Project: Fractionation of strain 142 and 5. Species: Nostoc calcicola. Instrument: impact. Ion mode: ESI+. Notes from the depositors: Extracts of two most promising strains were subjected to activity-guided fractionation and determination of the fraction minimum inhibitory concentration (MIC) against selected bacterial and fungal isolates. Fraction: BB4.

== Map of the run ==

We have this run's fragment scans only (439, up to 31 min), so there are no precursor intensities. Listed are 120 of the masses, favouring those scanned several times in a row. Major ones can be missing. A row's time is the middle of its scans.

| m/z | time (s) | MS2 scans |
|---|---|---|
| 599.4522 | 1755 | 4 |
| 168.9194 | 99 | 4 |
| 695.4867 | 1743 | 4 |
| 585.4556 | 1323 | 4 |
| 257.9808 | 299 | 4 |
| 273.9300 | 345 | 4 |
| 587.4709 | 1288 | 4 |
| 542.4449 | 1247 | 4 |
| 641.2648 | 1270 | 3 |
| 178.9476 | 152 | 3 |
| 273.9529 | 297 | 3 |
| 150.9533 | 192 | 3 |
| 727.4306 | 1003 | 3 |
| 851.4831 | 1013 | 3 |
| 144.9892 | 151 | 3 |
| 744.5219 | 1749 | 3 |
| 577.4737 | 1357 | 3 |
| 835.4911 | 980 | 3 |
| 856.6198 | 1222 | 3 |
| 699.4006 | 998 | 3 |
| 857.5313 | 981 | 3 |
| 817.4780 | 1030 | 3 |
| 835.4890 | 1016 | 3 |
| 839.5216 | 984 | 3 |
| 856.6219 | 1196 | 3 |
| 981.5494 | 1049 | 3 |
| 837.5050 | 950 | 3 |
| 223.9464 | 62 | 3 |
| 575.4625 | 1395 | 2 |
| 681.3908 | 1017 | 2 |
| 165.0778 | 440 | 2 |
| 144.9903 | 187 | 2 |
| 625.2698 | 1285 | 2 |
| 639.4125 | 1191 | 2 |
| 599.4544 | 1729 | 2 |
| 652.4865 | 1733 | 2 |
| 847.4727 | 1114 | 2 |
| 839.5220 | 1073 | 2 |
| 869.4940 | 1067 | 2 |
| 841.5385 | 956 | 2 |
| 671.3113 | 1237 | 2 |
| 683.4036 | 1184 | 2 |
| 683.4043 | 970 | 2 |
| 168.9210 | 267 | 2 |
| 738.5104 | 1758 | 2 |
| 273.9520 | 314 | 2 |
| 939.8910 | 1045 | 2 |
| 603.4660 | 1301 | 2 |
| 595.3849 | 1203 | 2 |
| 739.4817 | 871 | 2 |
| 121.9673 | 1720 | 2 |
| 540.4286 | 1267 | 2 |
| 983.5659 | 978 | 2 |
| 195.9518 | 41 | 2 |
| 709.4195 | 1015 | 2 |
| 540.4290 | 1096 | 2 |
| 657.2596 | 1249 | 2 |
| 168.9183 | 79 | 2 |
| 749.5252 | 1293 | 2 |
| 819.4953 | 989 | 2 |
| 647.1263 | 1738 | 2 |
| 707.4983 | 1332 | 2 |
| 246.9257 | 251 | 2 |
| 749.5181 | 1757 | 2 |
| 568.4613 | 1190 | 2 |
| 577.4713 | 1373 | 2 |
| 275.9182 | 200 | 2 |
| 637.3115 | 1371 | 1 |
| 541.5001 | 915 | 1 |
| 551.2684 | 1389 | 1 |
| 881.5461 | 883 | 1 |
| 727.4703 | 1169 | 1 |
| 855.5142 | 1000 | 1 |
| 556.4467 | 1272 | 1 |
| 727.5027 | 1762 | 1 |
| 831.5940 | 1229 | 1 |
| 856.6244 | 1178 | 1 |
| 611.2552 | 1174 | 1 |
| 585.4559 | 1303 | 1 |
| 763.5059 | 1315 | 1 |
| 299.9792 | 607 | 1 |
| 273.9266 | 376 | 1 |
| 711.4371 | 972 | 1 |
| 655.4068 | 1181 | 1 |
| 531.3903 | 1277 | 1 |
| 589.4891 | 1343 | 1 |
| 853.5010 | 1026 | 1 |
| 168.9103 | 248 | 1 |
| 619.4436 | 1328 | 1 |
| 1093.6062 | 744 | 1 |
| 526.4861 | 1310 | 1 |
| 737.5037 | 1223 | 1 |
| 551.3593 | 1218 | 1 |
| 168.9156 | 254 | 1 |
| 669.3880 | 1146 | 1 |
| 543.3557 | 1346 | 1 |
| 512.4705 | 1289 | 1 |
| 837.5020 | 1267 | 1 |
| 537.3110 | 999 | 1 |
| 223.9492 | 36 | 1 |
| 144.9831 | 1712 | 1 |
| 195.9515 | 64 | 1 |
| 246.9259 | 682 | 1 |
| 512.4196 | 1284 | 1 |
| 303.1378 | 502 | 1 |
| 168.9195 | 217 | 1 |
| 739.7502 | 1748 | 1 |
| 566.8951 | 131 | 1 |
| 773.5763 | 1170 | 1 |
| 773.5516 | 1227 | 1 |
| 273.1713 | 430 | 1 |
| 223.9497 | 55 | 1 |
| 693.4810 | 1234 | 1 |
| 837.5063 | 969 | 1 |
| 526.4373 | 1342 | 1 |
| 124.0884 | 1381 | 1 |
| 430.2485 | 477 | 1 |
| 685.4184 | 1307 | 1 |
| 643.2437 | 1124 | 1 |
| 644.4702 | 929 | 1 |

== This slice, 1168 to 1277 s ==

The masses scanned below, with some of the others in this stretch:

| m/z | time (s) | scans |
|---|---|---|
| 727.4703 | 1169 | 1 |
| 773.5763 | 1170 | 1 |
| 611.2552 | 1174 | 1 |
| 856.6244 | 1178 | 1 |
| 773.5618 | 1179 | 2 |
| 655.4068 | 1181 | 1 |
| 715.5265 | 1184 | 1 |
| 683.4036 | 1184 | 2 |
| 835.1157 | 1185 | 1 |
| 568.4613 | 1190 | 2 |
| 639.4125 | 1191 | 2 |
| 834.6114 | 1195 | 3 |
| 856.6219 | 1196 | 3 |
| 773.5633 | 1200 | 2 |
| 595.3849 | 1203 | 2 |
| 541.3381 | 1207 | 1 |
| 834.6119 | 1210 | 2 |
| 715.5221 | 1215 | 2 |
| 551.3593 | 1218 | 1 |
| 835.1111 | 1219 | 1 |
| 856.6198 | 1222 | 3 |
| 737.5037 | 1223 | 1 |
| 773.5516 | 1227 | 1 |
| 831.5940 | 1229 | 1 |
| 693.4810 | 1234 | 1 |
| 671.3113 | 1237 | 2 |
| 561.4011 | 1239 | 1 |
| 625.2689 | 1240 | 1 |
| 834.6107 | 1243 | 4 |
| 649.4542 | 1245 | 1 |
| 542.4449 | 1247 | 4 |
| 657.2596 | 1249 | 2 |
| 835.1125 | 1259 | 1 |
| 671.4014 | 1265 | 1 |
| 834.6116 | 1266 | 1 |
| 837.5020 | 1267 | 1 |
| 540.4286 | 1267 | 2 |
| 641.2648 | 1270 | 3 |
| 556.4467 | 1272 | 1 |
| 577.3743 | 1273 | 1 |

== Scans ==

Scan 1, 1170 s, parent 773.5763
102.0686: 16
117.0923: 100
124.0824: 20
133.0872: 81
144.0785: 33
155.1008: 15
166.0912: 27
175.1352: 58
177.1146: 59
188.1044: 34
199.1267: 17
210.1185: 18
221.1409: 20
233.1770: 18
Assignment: Tentative composition C39H81O14+. This scan alone may not settle the call. Confidence 0.72.
Peak formulas, by exact mass: 117.0923 = C6H13O2+; 175.1352 = C9H19O3+

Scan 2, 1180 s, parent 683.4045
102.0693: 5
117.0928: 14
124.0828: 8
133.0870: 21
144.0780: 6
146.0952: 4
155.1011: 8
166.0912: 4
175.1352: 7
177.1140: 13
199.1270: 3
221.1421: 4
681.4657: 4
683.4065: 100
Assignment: Tentative composition C31H64KO13+. Confidence 0.51.
Peak formulas, by exact mass: 117.0928 = C6H13O2+; 175.1352 = C9H19O3+; 683.4065 = precursor
Structure candidates for C31H64O13 [M+K]+, most likely first: CC(CO)OCC(C)OCC(C)OCC(C)OCC(C)OCC(C)OCC(C)OCCOCCOCCOCCOCCO (in silico) 0.08; CC(O)COC(C)COC(C)COC(C)COC(C)COC(C)COC(C)COCCOCCOCCOCCOCCO (in silico) 0.03; not listed 0.89

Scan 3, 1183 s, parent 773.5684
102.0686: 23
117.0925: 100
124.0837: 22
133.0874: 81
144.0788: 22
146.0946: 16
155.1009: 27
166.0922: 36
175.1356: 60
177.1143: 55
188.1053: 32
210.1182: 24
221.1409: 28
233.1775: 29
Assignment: Ion C39H81O14+, likely [M+H]+ of C39H80O14; structure open. Confidence 0.79. Likely class: Organooxygen compounds.
Peak formulas, by exact mass: 117.0925 = C6H13O2+; 175.1356 = C9H19O3+

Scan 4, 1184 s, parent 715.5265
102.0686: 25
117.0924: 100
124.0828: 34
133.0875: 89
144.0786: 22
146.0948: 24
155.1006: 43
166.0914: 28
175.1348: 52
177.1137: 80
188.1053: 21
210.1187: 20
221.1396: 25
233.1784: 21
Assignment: Tentative composition C36H75O13+. Confidence 0.58.
Peak formulas, by exact mass: 117.0924 = C6H13O2+; 175.1348 = C9H19O3+

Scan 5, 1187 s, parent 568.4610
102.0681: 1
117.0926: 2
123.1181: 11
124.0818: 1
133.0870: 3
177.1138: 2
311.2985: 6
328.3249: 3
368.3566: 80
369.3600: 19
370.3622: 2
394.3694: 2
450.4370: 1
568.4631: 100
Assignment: Ion C33H62NO6+, likely [M+H]+ of C33H61NO6; structure open. Confidence 0.83.
Peak formulas, by exact mass: 123.1181 = C9H15+; 311.2985 = C20H39O2+; 368.3566 = C23H46NO2+; 568.4631 = precursor
Structure candidates for C33H61NO6 [M+H]+, most likely first: CCCCCCCCCCCCCCCCCC(=O)OCCN1C(C)(C)CC(OC(=O)CCC(=O)O)CC1(C)C (in silico) 0.21; not listed 0.79

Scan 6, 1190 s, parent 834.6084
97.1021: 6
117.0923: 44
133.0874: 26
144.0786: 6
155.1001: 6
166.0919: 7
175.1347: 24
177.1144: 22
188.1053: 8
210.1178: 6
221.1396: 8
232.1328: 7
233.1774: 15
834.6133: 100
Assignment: By mass alone: 97.1021 C7H13+.

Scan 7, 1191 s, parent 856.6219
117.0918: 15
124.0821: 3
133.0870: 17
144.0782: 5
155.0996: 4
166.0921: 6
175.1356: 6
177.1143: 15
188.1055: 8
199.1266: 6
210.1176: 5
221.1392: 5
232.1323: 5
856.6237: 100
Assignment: No confident match or formula.

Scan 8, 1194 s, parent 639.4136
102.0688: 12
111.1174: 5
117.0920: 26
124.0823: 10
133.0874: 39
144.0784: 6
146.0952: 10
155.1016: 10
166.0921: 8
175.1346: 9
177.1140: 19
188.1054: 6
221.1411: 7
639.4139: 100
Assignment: [M+Na]+ of C33H60O10; best candidate, uncertain: Nonoxynol-9, CCCCCCCCCc1ccc(OCCOCCOCCOCCOCCOCCOCCOCCOCCO)cc1. Another ion of the same compound would help confirm this. Confidence 0.63.
Peak formulas, by exact mass: 111.1174 = C8H15+; 117.0920 = C6H13O2+; 175.1346 = C9H19O3+; 639.4139 = precursor

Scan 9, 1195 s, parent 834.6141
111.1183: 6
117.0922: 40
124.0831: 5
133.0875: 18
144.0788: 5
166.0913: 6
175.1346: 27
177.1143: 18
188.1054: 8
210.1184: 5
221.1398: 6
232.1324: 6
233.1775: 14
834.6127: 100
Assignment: By mass alone: 111.1183 C8H15+.

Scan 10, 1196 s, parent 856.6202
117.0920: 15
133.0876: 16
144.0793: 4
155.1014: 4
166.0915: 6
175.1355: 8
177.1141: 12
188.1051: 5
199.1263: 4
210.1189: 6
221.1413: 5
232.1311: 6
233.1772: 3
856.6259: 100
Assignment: No confident match or formula.

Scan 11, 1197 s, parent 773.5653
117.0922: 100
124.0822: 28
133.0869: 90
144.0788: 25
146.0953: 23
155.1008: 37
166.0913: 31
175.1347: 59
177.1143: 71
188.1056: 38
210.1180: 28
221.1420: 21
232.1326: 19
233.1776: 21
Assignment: Ion C39H81O14+, likely [M+H]+ of C39H80O14; structure open. Confidence 0.79. Likely class: Organooxygen compounds.
Peak formulas, by exact mass: 117.0922 = C6H13O2+; 175.1347 = C9H19O3+

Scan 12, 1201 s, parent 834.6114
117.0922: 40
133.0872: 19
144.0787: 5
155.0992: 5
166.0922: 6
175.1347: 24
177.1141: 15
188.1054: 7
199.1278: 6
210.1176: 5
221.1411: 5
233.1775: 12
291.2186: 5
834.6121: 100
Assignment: No annotation.

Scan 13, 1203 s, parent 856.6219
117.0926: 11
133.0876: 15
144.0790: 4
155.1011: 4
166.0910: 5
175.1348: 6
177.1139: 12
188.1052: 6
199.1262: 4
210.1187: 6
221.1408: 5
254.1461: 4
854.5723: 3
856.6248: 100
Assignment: Not annotated.

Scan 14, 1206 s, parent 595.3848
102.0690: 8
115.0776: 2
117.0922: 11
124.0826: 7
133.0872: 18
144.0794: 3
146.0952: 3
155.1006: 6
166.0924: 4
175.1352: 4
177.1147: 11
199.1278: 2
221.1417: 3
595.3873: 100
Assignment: By mass alone: 115.0776 C6H11O2+.

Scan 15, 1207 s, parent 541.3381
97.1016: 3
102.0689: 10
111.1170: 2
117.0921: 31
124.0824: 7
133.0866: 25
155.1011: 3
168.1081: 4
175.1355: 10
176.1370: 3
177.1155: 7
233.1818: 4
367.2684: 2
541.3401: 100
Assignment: By mass alone: 111.1170 C8H15+, 97.1016 C7H13+.

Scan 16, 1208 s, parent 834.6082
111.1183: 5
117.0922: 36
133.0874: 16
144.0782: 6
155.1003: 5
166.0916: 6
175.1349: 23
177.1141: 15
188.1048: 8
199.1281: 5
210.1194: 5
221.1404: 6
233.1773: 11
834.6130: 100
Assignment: By mass alone: 111.1183 C8H15+.

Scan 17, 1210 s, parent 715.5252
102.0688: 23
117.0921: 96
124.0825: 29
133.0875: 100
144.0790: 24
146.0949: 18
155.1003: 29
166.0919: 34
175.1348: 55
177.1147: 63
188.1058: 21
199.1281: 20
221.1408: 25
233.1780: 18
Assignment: Tentative composition C36H75O13+. Confidence 0.58.
Peak formulas, by exact mass: 117.0921 = C6H13O2+; 175.1348 = C9H19O3+

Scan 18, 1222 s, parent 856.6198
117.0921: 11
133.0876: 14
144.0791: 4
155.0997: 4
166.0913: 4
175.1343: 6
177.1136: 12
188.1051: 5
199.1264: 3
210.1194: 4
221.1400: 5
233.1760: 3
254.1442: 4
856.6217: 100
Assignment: No confident match or formula.

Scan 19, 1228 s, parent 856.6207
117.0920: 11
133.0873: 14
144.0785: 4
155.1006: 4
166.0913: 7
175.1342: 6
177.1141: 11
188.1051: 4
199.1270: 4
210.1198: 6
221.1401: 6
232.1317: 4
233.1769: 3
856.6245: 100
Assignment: Not annotated.

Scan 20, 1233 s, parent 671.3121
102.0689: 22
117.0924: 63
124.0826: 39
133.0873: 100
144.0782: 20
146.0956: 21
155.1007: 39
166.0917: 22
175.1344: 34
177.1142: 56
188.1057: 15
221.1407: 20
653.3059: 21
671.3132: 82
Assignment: Losses from the precursor: H2O to 653.3059.

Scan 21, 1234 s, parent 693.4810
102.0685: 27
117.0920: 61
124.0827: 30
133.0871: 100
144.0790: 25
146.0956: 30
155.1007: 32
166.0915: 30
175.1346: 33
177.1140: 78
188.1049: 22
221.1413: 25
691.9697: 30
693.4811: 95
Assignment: No confident match or formula.

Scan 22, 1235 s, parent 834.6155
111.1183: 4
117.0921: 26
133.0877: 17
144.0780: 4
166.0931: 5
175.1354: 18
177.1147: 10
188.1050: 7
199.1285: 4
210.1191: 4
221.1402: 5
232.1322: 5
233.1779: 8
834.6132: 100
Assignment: By mass alone: 111.1183 C8H15+.

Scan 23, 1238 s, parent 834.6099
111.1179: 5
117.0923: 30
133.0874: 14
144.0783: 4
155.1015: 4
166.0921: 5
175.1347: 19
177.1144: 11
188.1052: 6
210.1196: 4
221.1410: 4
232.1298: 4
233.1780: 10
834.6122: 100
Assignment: By mass alone: 111.1179 C8H15+.

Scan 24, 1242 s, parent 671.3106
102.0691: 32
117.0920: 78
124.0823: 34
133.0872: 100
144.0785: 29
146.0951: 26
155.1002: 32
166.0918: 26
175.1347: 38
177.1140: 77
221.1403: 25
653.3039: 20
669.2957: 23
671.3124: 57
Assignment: Tentative composition C37H43N4O8+. This spectrum alone may not be enough to confirm it. Confidence 0.51.
Peak formulas, by exact mass: 117.0920 = C6H13O2+; 175.1347 = C9H19O3+; 653.3039 = C37H41N4O7+ loss of H2O; 671.3124 = precursor

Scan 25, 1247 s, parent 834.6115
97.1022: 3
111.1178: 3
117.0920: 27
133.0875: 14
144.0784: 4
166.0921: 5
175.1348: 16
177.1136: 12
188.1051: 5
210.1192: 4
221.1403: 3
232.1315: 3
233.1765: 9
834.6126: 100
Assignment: By mass alone: 111.1178 C8H15+, 97.1022 C7H13+.

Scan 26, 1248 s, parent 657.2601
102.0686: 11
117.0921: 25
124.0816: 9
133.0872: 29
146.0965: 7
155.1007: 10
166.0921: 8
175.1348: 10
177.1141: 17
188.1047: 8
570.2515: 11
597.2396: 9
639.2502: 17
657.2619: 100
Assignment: Losses from the precursor: H2O to 639.2502, C2H4O2 to 597.2396.

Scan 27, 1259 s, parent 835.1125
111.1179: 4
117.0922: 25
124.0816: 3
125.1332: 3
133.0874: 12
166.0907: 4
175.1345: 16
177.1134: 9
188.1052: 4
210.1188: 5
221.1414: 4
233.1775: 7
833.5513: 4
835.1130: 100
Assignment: By mass alone: 125.1332 C9H17+, 111.1179 C8H15+.

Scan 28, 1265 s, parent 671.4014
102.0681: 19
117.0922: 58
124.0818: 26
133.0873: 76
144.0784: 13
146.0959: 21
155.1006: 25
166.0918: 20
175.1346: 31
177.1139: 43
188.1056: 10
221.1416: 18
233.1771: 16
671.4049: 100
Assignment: Unknown.

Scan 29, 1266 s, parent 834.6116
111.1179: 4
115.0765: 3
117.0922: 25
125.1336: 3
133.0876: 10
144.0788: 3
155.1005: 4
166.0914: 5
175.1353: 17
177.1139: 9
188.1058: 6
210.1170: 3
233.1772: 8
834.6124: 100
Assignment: By mass alone: 125.1336 C9H17+, 111.1179 C8H15+.

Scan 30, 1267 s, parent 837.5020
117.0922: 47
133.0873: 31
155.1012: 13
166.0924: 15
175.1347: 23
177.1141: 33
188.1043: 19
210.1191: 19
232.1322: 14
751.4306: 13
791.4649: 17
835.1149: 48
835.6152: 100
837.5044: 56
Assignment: Losses from the precursor: C2H6O to 791.4649.

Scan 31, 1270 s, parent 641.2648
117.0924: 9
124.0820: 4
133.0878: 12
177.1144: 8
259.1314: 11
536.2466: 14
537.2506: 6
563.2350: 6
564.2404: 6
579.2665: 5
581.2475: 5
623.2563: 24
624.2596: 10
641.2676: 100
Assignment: Ion C35H37N4O8+, likely [M+H]+ of C35H36N4O8; structure open. Confidence 0.76.
Peak formulas, by exact mass: 117.0924 = C6H13O2+; 259.1314 = C11H19N2O5+; 563.2350 = C33H31N4O5+ loss of C2H6O3; 579.2665 = C34H35N4O5+ loss of CH2O3; 581.2475 = C33H33N4O6+ loss of C2H4O2; 623.2563 = C35H35N4O7+ loss of H2O; 641.2676 = precursor

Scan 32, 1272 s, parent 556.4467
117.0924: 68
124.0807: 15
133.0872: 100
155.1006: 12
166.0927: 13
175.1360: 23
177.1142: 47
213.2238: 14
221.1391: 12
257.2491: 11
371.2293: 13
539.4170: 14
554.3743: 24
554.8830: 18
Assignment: [M+NH4]+ of C28H58O9; a weak lead is Octaethylene glycol monododecyl ether, CCCCCCCCCCCCOCCOCCOCCOCCOCCOCCOCCOCCO or something close to it. Confidence 0.66. Likely class: Organooxygen compounds.
Peak formulas, by exact mass: 117.0924 = C6H13O2+; 175.1360 = C9H19O3+; 213.2238 = C14H29O+; 257.2491 = C16H33O2+; 371.2293 = C16H35O9+; 539.4170 = C28H59O9+ loss of NH3

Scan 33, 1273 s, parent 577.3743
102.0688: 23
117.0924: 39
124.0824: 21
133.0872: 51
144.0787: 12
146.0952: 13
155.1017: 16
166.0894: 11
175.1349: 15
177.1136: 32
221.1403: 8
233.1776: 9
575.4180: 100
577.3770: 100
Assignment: Elutes with scan 32, and the two masses fit one molecule, C28H58O9, as [M+NH4]+ there and [M+K]+ here. The ion is then C28H58KO9+.
Peak formulas, by exact mass: 117.0924 = C6H13O2+; 175.1349 = C9H19O3+; 577.3770 = precursor

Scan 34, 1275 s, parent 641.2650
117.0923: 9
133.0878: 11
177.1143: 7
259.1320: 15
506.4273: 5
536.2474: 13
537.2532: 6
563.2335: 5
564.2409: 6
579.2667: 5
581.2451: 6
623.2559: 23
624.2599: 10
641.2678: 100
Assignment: Ion C35H37N4O8+, likely [M+H]+ of C35H36N4O8; structure open. Confidence 0.75.
Peak formulas, by exact mass: 117.0923 = C6H13O2+; 259.1320 = C11H19N2O5+; 563.2335 = C33H31N4O5+ loss of C2H6O3; 579.2667 = C34H35N4O5+ loss of CH2O3; 581.2451 = C33H33N4O6+ loss of C2H4O2; 623.2559 = C35H35N4O7+ loss of H2O; 641.2678 = precursor

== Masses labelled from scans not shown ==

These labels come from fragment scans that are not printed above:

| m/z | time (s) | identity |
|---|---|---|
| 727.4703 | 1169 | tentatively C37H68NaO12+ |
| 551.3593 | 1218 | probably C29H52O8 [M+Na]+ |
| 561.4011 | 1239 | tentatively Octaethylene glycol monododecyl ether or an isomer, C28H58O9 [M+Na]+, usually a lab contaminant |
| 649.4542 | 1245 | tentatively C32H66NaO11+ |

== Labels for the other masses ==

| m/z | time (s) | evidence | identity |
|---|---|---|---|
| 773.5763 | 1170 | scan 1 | tentatively C39H81O14+ |
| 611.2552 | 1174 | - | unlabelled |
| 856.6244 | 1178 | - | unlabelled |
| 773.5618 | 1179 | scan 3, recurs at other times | probably C39H80O14 [M+H]+ (perhaps background, or a peak's tail) |
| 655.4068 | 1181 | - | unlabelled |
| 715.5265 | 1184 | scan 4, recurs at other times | tentatively C36H75O13+ (perhaps background, or a peak's tail) |
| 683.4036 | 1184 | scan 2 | tentatively C31H64KO13+ |
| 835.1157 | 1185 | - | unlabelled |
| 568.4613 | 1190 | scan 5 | probably C33H61NO6 [M+H]+ |
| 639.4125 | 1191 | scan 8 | tentatively Nonoxynol-9, C33H60O10 [M+Na]+, usually a lab contaminant |
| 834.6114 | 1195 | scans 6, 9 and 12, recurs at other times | unlabelled (perhaps background, or a peak's tail) |
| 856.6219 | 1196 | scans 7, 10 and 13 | unlabelled |
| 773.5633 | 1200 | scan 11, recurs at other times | probably C39H80O14 [M+H]+ (perhaps background, or a peak's tail) |
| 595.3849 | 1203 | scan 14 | unlabelled |
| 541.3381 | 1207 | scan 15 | unlabelled |
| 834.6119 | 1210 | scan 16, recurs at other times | unlabelled (perhaps background, or a peak's tail) |
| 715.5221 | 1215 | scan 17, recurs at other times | tentatively C36H75O13+ (perhaps background, or a peak's tail) |
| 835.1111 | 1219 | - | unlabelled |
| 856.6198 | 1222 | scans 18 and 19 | unlabelled |
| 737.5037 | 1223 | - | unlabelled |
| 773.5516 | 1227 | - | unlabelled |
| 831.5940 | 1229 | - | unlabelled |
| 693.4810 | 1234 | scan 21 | unlabelled |
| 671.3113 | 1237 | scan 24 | tentatively C37H43N4O8+ |
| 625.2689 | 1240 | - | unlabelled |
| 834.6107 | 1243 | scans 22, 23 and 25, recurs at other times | unlabelled (perhaps background, or a peak's tail) |
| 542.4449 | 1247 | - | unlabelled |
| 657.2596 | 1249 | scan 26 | unlabelled |
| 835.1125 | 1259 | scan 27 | unlabelled |
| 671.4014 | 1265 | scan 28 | unlabelled |
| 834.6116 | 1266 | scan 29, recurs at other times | unlabelled (perhaps background, or a peak's tail) |
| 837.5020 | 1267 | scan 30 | unlabelled |
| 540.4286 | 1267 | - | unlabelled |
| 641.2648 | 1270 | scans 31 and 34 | probably C35H36N4O8 [M+H]+ |
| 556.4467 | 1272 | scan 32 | tentatively Octaethylene glycol monododecyl ether or an isomer, C28H58O9 [M+NH4]+, usually a lab contaminant |
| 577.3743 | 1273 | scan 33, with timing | probably [M+K]+ of the molecule that gives 556.4467 (tentatively Octaethylene glycol monododecyl ether or an isomer), usually a lab contaminant |

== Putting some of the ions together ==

- At 1272 s, 2 masses probably come from one molecule, tentatively Octaethylene glycol monododecyl ether or an isomer (C28H58O9), usually a lab contaminant: 556.4467 [M+NH4]+ and 577.3743 [M+K]+.